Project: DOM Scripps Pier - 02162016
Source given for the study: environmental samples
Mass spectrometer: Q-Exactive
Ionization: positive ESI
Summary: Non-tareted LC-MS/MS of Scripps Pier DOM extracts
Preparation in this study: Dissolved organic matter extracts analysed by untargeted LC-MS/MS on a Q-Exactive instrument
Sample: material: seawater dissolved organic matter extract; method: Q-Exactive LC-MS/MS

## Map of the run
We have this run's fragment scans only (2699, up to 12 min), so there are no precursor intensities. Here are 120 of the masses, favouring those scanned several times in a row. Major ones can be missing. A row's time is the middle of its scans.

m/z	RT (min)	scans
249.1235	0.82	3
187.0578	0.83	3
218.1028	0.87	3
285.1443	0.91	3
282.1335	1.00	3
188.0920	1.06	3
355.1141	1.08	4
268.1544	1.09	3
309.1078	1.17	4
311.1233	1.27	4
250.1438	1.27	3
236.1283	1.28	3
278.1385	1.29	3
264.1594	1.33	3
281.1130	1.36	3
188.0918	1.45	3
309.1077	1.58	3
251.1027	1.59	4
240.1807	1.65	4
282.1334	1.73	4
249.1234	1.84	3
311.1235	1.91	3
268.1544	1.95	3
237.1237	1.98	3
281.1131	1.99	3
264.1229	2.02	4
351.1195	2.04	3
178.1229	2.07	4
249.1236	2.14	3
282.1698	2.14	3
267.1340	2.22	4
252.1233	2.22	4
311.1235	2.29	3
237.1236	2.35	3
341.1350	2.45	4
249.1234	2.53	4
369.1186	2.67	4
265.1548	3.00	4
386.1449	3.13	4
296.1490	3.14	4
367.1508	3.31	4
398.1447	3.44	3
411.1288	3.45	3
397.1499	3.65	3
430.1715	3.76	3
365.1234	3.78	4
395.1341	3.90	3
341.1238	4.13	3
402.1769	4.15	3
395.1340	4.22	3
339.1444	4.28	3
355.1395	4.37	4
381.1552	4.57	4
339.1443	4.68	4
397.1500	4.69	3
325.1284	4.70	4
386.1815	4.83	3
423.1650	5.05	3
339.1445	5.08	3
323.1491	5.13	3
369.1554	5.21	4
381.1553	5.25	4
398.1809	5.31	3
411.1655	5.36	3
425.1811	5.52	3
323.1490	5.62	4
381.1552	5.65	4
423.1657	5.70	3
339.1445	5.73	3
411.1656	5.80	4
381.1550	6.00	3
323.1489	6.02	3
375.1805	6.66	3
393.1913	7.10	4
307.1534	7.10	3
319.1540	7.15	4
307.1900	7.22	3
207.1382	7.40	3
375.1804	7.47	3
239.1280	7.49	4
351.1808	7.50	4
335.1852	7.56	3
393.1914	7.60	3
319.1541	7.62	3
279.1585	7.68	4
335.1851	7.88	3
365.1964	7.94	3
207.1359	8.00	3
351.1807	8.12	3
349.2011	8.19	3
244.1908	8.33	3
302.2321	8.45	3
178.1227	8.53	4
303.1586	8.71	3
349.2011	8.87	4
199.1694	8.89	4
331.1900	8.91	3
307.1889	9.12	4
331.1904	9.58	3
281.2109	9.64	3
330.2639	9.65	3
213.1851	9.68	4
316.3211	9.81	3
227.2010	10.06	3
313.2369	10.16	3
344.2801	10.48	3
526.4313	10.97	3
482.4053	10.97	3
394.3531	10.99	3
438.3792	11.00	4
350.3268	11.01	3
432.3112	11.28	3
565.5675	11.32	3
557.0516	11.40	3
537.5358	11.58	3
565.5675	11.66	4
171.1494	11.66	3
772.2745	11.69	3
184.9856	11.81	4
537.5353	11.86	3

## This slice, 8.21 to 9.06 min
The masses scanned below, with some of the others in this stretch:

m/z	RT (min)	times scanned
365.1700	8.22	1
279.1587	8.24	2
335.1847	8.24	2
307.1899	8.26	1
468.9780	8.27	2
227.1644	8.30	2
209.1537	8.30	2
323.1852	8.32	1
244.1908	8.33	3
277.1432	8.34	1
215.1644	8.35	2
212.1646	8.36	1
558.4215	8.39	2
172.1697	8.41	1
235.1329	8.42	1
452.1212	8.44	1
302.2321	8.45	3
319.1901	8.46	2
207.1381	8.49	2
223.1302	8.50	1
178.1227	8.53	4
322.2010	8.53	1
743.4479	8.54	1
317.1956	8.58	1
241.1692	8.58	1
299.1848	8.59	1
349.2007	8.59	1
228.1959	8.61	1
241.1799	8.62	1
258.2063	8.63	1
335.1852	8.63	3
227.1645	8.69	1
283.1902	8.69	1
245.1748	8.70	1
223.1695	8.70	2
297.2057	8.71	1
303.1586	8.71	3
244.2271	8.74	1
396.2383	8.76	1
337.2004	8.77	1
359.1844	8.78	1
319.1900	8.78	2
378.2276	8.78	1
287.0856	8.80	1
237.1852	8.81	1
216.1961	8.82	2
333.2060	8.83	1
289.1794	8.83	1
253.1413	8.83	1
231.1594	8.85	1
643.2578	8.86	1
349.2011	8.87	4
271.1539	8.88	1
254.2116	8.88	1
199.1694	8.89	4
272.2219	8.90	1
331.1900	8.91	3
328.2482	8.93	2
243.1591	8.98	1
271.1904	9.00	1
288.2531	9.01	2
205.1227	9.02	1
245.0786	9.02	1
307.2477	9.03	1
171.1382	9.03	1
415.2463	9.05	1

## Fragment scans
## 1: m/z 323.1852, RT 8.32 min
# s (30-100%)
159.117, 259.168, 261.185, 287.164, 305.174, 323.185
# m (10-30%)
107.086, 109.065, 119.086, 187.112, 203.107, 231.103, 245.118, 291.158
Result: Ion C18H27O5+, likely [M+H]+ of C18H26O5; structure open.
Peak formulas, by exact mass:
323.185 C18H27O5+ precursor
305.174 C18H25O4+ loss of H2O
287.164 C18H23O3+ loss of 2 H2O
261.185 C17H25O2+ loss of CH2O3
245.118 C15H17O3+
203.107 C13H15O2+ loss of C5H12O3
187.112 C13H15O+ loss of C5H12O4
159.117 C12H15+ loss of C6H12O5
119.086 C9H11+
109.065 C7H9O+
107.086 C8H11+

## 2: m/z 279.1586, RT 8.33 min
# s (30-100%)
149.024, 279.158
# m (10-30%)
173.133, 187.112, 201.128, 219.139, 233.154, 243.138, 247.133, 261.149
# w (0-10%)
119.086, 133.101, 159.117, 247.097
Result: The ion is C16H23O4+.
Peak formulas, by exact mass:
279.158 C16H23O4+ precursor
261.149 C16H21O3+ loss of H2O
247.133 C15H19O3+ loss of CH4O
243.138 C16H19O2+ loss of 2 H2O
233.154 C15H21O2+ loss of CH2O2
219.139 C14H19O2+ loss of C2H4O2
201.128 C14H17O+ loss of C2H6O3
187.112 C13H15O+ loss of C3H8O3
173.133 C13H17+ loss of C3H6O4
159.117 C12H15+ loss of C4H8O4
149.024 C8H5O3+ loss of C8H18O
133.101 C10H13+ loss of C6H10O4
119.086 C9H11+ loss of C7H12O4

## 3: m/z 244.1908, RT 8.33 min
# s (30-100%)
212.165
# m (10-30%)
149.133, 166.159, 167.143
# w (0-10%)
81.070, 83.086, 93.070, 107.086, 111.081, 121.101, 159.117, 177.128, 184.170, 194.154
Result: Ion C13H26NO3+, likely [M+H]+ of C13H25NO3; structure open.
Peak formulas, by exact mass:
212.165 C12H22NO2+ loss of CH4O
194.154 C12H20NO+
184.170 C11H22NO+ loss of C2H4O2
167.143 C11H19O+ loss of C2H7NO2
166.159 C11H20N+ loss of C2H6O3
159.117 C12H15+
149.133 C11H17+
107.086 C8H11+
93.070 C7H9+
83.086 C6H11+ loss of C7H15NO3
81.070 C6H9+ loss of C7H17NO3

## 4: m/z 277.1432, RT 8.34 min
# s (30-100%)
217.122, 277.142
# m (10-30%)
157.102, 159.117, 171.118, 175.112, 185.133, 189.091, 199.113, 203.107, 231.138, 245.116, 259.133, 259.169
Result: The ion is C16H21O4+.
Peak formulas, by exact mass:
277.142 C16H21O4+ precursor
259.133 C16H19O3+ loss of H2O
231.138 C15H19O2+ loss of CH2O2
217.122 C14H17O2+ loss of C2H4O2
203.107 C13H15O2+ loss of C3H6O2
199.113 C14H15O+ loss of C2H6O3
189.091 C12H13O2+ loss of C4H8O2
185.133 C14H17+ loss of C2H4O4
175.112 C12H15O+ loss of C4H6O3
171.118 C13H15+ loss of C3H6O4
159.117 C12H15+ loss of C4H6O4
157.102 C12H13+ loss of C4H8O4

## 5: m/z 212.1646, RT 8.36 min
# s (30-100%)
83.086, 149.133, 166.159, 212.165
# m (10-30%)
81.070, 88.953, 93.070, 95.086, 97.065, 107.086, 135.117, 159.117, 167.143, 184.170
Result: The ion is C12H22NO2+.
Peak formulas, by exact mass:
212.165 C12H22NO2+ precursor
184.170 C11H22NO+ loss of CO
167.143 C11H19O+ loss of CH3NO
166.159 C11H20N+ loss of CH2O2
159.117 C12H15+ loss of 2 H2O + NH3
149.133 C11H17+ loss of CH5NO2
135.117 C10H15+ loss of C2H7NO2
107.086 C8H11+ loss of C4H11NO2
97.065 C6H9O+ loss of C6H13NO
95.086 C7H11+ loss of C5H11NO2
93.070 C7H9+ loss of C5H13NO2
83.086 C6H11+ loss of C6H11NO2
81.070 C6H9+ loss of C6H13NO2

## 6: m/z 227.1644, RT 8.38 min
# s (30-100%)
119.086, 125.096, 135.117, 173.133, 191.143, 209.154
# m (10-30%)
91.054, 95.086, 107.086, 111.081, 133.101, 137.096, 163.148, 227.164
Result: The ion is C13H23O3+.
Peak formulas, by exact mass:
227.164 C13H23O3+ precursor
209.154 C13H21O2+ loss of H2O
191.143 C13H19O+ loss of 2 H2O
173.133 C13H17+ loss of 3 H2O
163.148 C12H19+ loss of CH2O2 + H2O
137.096 C9H13O+ loss of C4H10O2
135.117 C10H15+ loss of C3H8O3
133.101 C10H13+
125.096 C8H13O+ loss of C5H10O2
119.086 C9H11+
111.081 C7H11O+ loss of C6H12O2
107.086 C8H11+ loss of C5H12O3
95.086 C7H11+ loss of C6H12O3
91.054 C7H7+

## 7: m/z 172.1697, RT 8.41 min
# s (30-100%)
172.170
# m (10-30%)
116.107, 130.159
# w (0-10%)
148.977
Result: Ion C10H22NO+, likely [M+H]+ of C10H21NO; structure open.
Ranked candidates for C10H21NO [M+H]+:
0.17 N,N-Dibutylacetamide, CCCCN(CCCC)C(C)=O
0.83 none of these
Peak formulas, by exact mass:
172.170 C10H22NO+ precursor
130.159 C8H20N+ loss of C2H2O
116.107 C6H14NO+ loss of C4H8

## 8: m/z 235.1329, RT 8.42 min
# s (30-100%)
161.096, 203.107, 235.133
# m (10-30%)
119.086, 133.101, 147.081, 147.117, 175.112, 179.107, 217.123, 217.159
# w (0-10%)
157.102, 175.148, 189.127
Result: The ion is C14H19O3+.
Peak formulas, by exact mass:
235.133 C14H19O3+ precursor
217.123 C14H17O2+ loss of H2O
203.107 C13H15O2+ loss of CH4O
189.127 C13H17O+ loss of CH2O2
179.107 C11H15O2+ loss of C3H4O
175.112 C12H15O+ loss of C2H4O2
161.096 C11H13O+ loss of C3H6O2
157.102 C12H13+ loss of C2H6O3
147.117 C11H15+ loss of C3H4O3
147.081 C10H11O+ loss of C4H8O2
133.101 C10H13+ loss of C4H6O3
119.086 C9H11+ loss of C5H8O3

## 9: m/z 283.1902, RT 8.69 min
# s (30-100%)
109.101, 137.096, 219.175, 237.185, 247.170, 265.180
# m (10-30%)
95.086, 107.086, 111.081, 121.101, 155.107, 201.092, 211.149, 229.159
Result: The ion is C16H27O4+.
Peak formulas, by exact mass:
265.180 C16H25O3+ loss of H2O
247.170 C16H23O2+ loss of 2 H2O
237.185 C15H25O2+ loss of CH2O2
229.159 C16H21O+ loss of 3 H2O
219.175 C15H23O+ loss of CH2O2 + H2O
211.149 C16H19+
155.107 C9H15O2+ loss of C7H12O2
137.096 C9H13O+ loss of C7H14O3
121.101 C9H13+ loss of C7H14O4
111.081 C7H11O+ loss of C9H16O3
109.101 C8H13+ loss of C8H14O4
107.086 C8H11+ loss of C8H16O4
95.086 C7H11+ loss of C9H16O4

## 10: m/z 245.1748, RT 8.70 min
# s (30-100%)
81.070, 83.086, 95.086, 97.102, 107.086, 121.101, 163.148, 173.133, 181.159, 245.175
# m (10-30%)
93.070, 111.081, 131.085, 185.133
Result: [M+H]+ of C13H24O4. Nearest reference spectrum Brassylic acid, O=C(O)CCCCCCCCCCCC(=O)O; the fit is partial, so an isomer is as likely. Branching and double-bond position are not determined by this spectrum.
Peak formulas, by exact mass:
245.175 C13H25O4+ precursor
181.159 C12H21O+ loss of CH2O2 + H2O
173.133 C13H17+
163.148 C12H19+
131.085 C10H11+
121.101 C9H13+
111.081 C7H11O+ loss of C6H14O3
107.086 C8H11+
97.102 C7H13+ loss of C6H12O4
95.086 C7H11+ loss of C6H14O4
93.070 C7H9+
83.086 C6H11+ loss of C7H14O4
81.070 C6H9+ loss of C7H16O4

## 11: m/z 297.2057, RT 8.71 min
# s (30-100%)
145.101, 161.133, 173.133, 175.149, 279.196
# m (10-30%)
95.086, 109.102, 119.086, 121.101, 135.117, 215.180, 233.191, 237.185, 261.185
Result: The ion is C17H29O4+.
Peak formulas, by exact mass:
279.196 C17H27O3+ loss of H2O
261.185 C17H25O2+ loss of 2 H2O
237.185 C15H25O2+ loss of C2H4O2
233.191 C16H25O+ loss of CH2O2 + H2O
215.180 C16H23+
175.149 C13H19+ loss of C4H10O4
161.133 C12H17+ loss of C5H12O4
145.101 C11H13+
135.117 C10H15+ loss of C7H14O4
121.101 C9H13+ loss of C8H16O4
119.086 C9H11+ loss of C8H18O4
109.102 C8H13+ loss of C9H16O4
95.086 C7H11+

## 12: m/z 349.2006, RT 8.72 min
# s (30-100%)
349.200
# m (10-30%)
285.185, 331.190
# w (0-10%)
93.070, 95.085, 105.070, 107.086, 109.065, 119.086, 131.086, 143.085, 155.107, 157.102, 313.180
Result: Ion C20H29O5+, likely [M+H]+ of C20H28O5; structure open.
Peak formulas, by exact mass:
349.200 C20H29O5+ precursor
331.190 C20H27O4+ loss of H2O
313.180 C20H25O3+ loss of 2 H2O
285.185 C19H25O2+ loss of CH2O2 + H2O
157.102 C12H13+ loss of C8H16O5
155.107 C9H15O2+ loss of C11H14O3
143.085 C11H11+
131.086 C10H11+
119.086 C9H11+
109.065 C7H9O+
107.086 C8H11+
105.070 C8H9+
95.085 C7H11+
93.070 C7H9+

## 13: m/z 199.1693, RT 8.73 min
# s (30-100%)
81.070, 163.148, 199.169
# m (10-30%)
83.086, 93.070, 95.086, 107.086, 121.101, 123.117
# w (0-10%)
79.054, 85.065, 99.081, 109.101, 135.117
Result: The ion is C12H23O2+.
Peak formulas, by exact mass:
199.169 C12H23O2+ precursor
163.148 C12H19+ loss of 2 H2O
135.117 C10H15+
123.117 C9H15+ loss of C3H8O2
121.101 C9H13+
109.101 C8H13+ loss of C4H10O2
107.086 C8H11+
99.081 C6H11O+ loss of C6H12O
95.086 C7H11+ loss of C5H12O2
93.070 C7H9+
85.065 C5H9O+ loss of C7H14O
83.086 C6H11+ loss of C6H12O2
81.070 C6H9+ loss of C6H14O2
79.054 C6H7+

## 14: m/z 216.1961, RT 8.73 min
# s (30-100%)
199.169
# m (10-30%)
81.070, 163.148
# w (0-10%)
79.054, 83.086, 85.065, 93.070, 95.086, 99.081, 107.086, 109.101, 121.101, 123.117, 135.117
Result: The ion is C12H26NO2+.
Peak formulas, by exact mass:
199.169 C12H23O2+ loss of NH3
163.148 C12H19+ loss of 2 H2O + NH3
123.117 C9H15+
121.101 C9H13+
107.086 C8H11+
95.086 C7H11+
81.070 C6H9+

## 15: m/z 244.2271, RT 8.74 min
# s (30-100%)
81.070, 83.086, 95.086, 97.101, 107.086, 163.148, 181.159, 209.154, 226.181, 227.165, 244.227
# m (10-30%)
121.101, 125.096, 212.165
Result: The ion is C14H30NO2+.
Peak formulas, by exact mass:
244.227 C14H30NO2+ precursor
181.159 C12H21O+
163.148 C12H19+
125.096 C8H13O+
121.101 C9H13+
107.086 C8H11+
97.101 C7H13+ loss of C7H17NO2
95.086 C7H11+
83.086 C6H11+ loss of C8H19NO2
81.070 C6H9+

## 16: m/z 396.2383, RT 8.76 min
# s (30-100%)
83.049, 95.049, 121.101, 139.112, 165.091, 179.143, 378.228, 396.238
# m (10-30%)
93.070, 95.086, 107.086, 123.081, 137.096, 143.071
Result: The ion is C21H34NO6+.
Peak formulas, by exact mass:
396.238 C21H34NO6+ precursor
378.228 C21H32NO5+ loss of H2O
179.143 C12H19O+
165.091 C10H13O2+
143.071 C7H11O3+
139.112 C9H15O+
137.096 C9H13O+
123.081 C8H11O+
121.101 C9H13+
107.086 C8H11+
95.086 C7H11+
95.049 C6H7O+
93.070 C7H9+
83.049 C5H7O+

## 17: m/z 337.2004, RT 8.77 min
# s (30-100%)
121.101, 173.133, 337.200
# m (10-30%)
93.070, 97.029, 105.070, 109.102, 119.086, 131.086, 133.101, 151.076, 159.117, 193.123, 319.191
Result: The ion is C19H29O5+. This ion alone may not settle the call.
Peak formulas, by exact mass:
337.200 C19H29O5+ precursor
319.191 C19H27O4+ loss of H2O
193.123 C12H17O2+ loss of C7H12O3
173.133 C13H17+ loss of C6H12O5
159.117 C12H15+ loss of C7H14O5
151.076 C9H11O2+ loss of C10H18O3
133.101 C10H13+
131.086 C10H11+
121.101 C9H13+
119.086 C9H11+
109.102 C8H13+
105.070 C8H9+
97.029 C5H5O2+
93.070 C7H9+

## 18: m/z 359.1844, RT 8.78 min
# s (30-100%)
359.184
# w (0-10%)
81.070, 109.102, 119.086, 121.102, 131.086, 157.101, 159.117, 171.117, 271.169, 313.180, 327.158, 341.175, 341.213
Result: The ion is C21H27O5+. Possibly formed in the source.
Peak formulas, by exact mass:
359.184 C21H27O5+ precursor
341.175 C21H25O4+ loss of H2O
313.180 C20H25O3+ loss of CH2O2
271.169 C18H23O2+ loss of C3H4O3
171.117 C13H15+ loss of C8H12O5
159.117 C12H15+
157.101 C12H13+
131.086 C10H11+
121.102 C9H13+
119.086 C9H11+
109.102 C8H13+
81.070 C6H9+

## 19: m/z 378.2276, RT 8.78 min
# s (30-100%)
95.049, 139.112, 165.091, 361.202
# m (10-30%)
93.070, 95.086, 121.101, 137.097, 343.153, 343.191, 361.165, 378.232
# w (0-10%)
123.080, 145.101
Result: The ion is C21H32NO5+.
Peak formulas, by exact mass:
378.232 C21H32NO5+ precursor
361.202 C21H29O5+ loss of NH3
343.191 C21H27O4+ loss of H2O + NH3
165.091 C10H13O2+
145.101 C11H13+
139.112 C9H15O+
137.097 C9H13O+
123.080 C8H11O+
121.101 C9H13+
95.086 C7H11+
95.049 C6H7O+
93.070 C7H9+

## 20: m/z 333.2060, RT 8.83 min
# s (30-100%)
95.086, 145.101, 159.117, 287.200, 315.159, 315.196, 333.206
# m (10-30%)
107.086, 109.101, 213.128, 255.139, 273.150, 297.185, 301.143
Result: The ion is C20H29O4+.
Peak formulas, by exact mass:
333.206 C20H29O4+ precursor
315.196 C20H27O3+ loss of H2O
297.185 C20H25O2+ loss of 2 H2O
287.200 C19H27O2+ loss of CH2O2
273.150 C17H21O3+ loss of C3H8O
255.139 C17H19O2+
213.128 C15H17O+ loss of C5H12O3
159.117 C12H15+ loss of C8H14O4
145.101 C11H13+ loss of C9H16O4
109.101 C8H13+
107.086 C8H11+
95.086 C7H11+

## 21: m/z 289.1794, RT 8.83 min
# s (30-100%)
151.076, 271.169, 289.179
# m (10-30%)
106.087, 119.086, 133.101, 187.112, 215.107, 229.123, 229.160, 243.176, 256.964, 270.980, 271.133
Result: The ion is C18H25O3+.
Peak formulas, by exact mass:
289.179 C18H25O3+ precursor
271.169 C18H23O2+ loss of H2O
243.176 C17H23O+ loss of CH2O2
229.160 C16H21O+ loss of C2H4O2
229.123 C15H17O2+ loss of C3H8O
215.107 C14H15O2+ loss of C4H10O
187.112 C13H15O+ loss of C5H10O2
151.076 C9H11O2+ loss of C9H14O
133.101 C10H13+ loss of C8H12O3
119.086 C9H11+ loss of C9H14O3

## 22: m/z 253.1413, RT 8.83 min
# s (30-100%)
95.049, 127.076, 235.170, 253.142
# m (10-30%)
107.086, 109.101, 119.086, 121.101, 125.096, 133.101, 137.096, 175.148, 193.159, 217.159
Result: The ion is C12H22NaO4+. This ion alone may not settle the call.
Peak formulas, by exact mass:
253.142 C12H22NaO4+ precursor
137.096 C9H13O+
133.101 C10H13+
127.076 C7H11O2+ loss of C5H11NaO2
125.096 C8H13O+ loss of C4H9NaO3
121.101 C9H13+
119.086 C9H11+
109.101 C8H13+ loss of C4H9NaO4
107.086 C8H11+
95.049 C6H7O+

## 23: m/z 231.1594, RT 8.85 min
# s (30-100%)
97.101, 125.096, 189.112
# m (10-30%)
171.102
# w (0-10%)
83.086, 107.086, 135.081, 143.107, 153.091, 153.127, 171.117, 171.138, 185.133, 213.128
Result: Ion C12H23O4+, likely [M+H]+ of C12H22O4; structure open.
Ranked candidates for C12H22O4 [M+H]+:
0.06 9-oxo-9-propan-2-yloxynonanoic acid, CC(C)OC(=O)CCCCCCCC(=O)O (in silico)
0.05 9-oxo-9-propoxynonanoic acid, CCCOC(=O)CCCCCCCC(=O)O (in silico)
0.89 none of these
Peak formulas, by exact mass:
189.112 C9H17O4+ loss of C3H6
171.102 C9H15O3+ loss of C3H8O
153.091 C9H13O2+
135.081 C9H11O+
125.096 C8H13O+ loss of C4H10O3
107.086 C8H11+
97.101 C7H13+ loss of C5H10O4
83.086 C6H11+ loss of C6H12O4

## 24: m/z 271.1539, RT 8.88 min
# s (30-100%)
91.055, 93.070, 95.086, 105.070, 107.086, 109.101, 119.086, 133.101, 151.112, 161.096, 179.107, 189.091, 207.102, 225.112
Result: Ion C14H23O5+, likely [M+H]+ of C14H22O5; structure open.
Peak formulas, by exact mass:
225.112 C12H17O4+ loss of C2H6O
207.102 C12H15O3+
189.091 C12H13O2+
179.107 C11H15O2+ loss of C3H8O3
161.096 C11H13O+
151.112 C10H15O+ loss of C4H8O4
133.101 C10H13+ loss of C4H10O5
119.086 C9H11+ loss of C5H12O5
109.101 C8H13+ loss of C6H10O5
107.086 C8H11+ loss of C6H12O5
105.070 C8H9+ loss of C6H14O5
95.086 C7H11+ loss of C7H12O5
93.070 C7H9+ loss of C7H14O5
91.055 C7H7+ loss of C7H16O5

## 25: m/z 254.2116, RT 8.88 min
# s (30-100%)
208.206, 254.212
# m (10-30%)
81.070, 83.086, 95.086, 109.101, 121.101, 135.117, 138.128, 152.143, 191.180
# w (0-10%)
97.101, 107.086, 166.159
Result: The ion is C15H28NO2+.
Peak formulas, by exact mass:
254.212 C15H28NO2+ precursor
208.206 C14H26N+ loss of CH2O2
191.180 C14H23+ loss of CH5NO2
166.159 C11H20N+ loss of C4H8O2
152.143 C10H18N+ loss of C5H10O2
138.128 C9H16N+ loss of C6H12O2
135.117 C10H15+ loss of C5H13NO2
121.101 C9H13+ loss of C6H15NO2
109.101 C8H13+ loss of C7H15NO2
107.086 C8H11+ loss of C7H17NO2
97.101 C7H13+ loss of C8H15NO2
95.086 C7H11+ loss of C8H17NO2
83.086 C6H11+ loss of C9H17NO2
81.070 C6H9+ loss of C9H19NO2

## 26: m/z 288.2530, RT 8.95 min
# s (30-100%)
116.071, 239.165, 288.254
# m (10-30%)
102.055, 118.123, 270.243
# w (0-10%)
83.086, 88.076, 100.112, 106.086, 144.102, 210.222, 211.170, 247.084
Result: Ion C16H34NO3+, likely [M+H]+ of C16H33NO3; structure open.
Peak formulas, by exact mass:
288.254 C16H34NO3+ precursor
270.243 C16H32NO2+ loss of H2O
211.170 C13H23O2+
210.222 C14H28N+ loss of C2H6O3
144.102 C7H14NO2+ loss of C9H20O
118.123 C6H16NO+ loss of C10H18O2
116.071 C5H10NO2+ loss of C11H24O
106.086 C4H12NO2+ loss of C12H22O
102.055 C4H8NO2+ loss of C12H26O
100.112 C6H14N+ loss of C10H20O3
88.076 C4H10NO+
83.086 C6H11+

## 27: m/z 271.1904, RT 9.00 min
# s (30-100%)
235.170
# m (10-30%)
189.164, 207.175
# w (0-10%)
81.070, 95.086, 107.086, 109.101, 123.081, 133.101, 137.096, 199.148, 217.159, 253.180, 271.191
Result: A weak lead: FA 15:2;O2, C15H26O4, [M+H]+.
Peak formulas, by exact mass:
271.191 C15H27O4+ precursor
253.180 C15H25O3+ loss of H2O
235.170 C15H23O2+ loss of 2 H2O
217.159 C15H21O+ loss of 3 H2O
207.175 C14H23O+ loss of CH2O2 + H2O
199.148 C15H19+
189.164 C14H21+
137.096 C9H13O+ loss of C6H14O3
133.101 C10H13+
123.081 C8H11O+ loss of C7H16O3
109.101 C8H13+ loss of C7H14O4
107.086 C8H11+ loss of C7H16O4
95.086 C7H11+ loss of C8H16O4
81.070 C6H9+ loss of C9H18O4

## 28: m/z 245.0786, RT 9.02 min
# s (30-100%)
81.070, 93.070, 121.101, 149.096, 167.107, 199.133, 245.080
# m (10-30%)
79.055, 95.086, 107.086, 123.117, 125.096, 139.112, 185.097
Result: The ion is C12H14NaO4+. This ion alone may not settle the call.
Peak formulas, by exact mass:
245.080 C12H14NaO4+ precursor
149.096 C10H13O+ loss of C2HNaO3
125.096 C8H13O+ loss of C4HNaO3
121.101 C9H13+ loss of C3HNaO4
107.086 C8H11+ loss of C4H3NaO4
95.086 C7H11+ loss of C5H3NaO4
93.070 C7H9+ loss of C5H5NaO4
81.070 C6H9+ loss of C6H5NaO4
79.055 C6H7+ loss of C6H7NaO4

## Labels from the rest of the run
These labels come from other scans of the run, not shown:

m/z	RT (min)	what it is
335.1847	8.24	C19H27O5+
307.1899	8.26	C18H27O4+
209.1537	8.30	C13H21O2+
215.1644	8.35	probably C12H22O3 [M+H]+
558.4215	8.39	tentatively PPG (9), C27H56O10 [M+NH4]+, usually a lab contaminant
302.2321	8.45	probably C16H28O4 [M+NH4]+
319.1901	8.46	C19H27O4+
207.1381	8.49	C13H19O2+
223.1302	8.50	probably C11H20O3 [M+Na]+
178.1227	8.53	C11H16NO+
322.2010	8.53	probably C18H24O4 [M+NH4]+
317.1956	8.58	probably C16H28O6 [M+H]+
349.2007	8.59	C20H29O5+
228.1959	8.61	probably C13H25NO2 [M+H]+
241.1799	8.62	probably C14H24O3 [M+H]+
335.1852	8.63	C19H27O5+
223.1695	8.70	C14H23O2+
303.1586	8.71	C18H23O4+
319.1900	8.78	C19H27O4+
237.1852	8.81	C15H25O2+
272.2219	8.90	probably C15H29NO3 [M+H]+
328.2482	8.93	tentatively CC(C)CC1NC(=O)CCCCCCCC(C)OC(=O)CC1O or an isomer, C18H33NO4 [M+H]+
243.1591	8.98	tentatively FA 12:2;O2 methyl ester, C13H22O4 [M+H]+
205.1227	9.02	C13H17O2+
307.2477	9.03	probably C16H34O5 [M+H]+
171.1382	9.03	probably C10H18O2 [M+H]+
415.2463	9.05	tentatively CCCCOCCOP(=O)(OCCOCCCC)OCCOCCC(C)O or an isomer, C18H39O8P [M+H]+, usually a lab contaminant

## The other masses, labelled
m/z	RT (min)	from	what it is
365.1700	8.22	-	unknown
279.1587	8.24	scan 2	C16H23O4+
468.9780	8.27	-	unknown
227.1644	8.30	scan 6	C13H23O3+
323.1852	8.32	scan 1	probably C18H26O5 [M+H]+
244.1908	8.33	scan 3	probably C13H25NO3 [M+H]+
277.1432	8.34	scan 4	C16H21O4+
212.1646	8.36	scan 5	C12H22NO2+
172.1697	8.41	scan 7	probably C10H21NO [M+H]+
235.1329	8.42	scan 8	C14H19O3+
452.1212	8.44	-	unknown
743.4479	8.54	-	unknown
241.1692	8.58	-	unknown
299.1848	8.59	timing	probably [M+H-H2O]+ of the molecule that gives 317.1956 (C16H28O6)
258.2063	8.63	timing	probably [M+NH4]+ of the molecule that gives 241.1799 (C14H24O3)
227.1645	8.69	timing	probably [M+H-H2O]+ of the molecule that gives 245.1748 (tentatively Brassylic acid or an isomer), usually a lab contaminant
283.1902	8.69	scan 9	C16H27O4+
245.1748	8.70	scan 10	tentatively Brassylic acid or an isomer, C13H24O4 [M+H]+, usually a lab contaminant
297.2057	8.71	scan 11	C17H29O4+
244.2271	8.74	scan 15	C14H30NO2+
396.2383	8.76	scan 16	C21H34NO6+
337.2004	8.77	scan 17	probably C19H29O5+
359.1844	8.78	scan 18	probably C21H27O5+
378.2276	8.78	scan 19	C21H32NO5+
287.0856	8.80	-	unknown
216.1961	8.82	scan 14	C12H26NO2+
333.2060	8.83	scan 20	C20H29O4+
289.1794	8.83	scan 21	C18H25O3+
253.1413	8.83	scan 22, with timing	probably [M+Na]+ of the molecule that gives 231.1594 (C12H22O4)
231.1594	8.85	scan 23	probably C12H22O4 [M+H]+
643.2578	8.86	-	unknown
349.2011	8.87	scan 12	probably C20H28O5 [M+H]+
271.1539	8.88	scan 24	probably C14H22O5 [M+H]+
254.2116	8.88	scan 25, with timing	probably [M+H-H2O]+ of the molecule that gives 272.2219 (C15H29NO3)
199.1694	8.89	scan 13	C12H23O2+
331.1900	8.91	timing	probably [M+H-H2O]+ of the molecule that gives 349.2011 (C20H28O5)
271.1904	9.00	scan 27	tentatively FA 15:2;O2, C15H26O4 [M+H]+
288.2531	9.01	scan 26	probably C16H33NO3 [M+H]+
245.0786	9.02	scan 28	probably C12H14NaO4+

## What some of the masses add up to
- At 8.58 min, 2 masses probably come from one molecule, C16H28O6: 317.1956 [M+H]+ and 299.1848 [M+H-H2O]+.
- At 8.62 min, 2 masses probably come from one molecule, C14H24O3: 241.1799 [M+H]+ and 258.2063 [M+NH4]+.
- At 8.70 min, 2 masses probably come from one molecule, tentatively Brassylic acid or an isomer (C13H24O4), usually a lab contaminant: 245.1748 [M+H]+ and 227.1645 [M+H-H2O]+.
- At 8.85 min, 2 masses probably come from one molecule, C12H22O4: 231.1594 [M+H]+ and 253.1413 [M+Na]+.
- At 8.87 min, 2 masses probably come from one molecule, C20H28O5: 349.2011 [M+H]+ and 331.1900 [M+H-H2O]+.
- At 8.90 min, 2 masses probably come from one molecule, C15H29NO3: 272.2219 [M+H]+ and 254.2116 [M+H-H2O]+.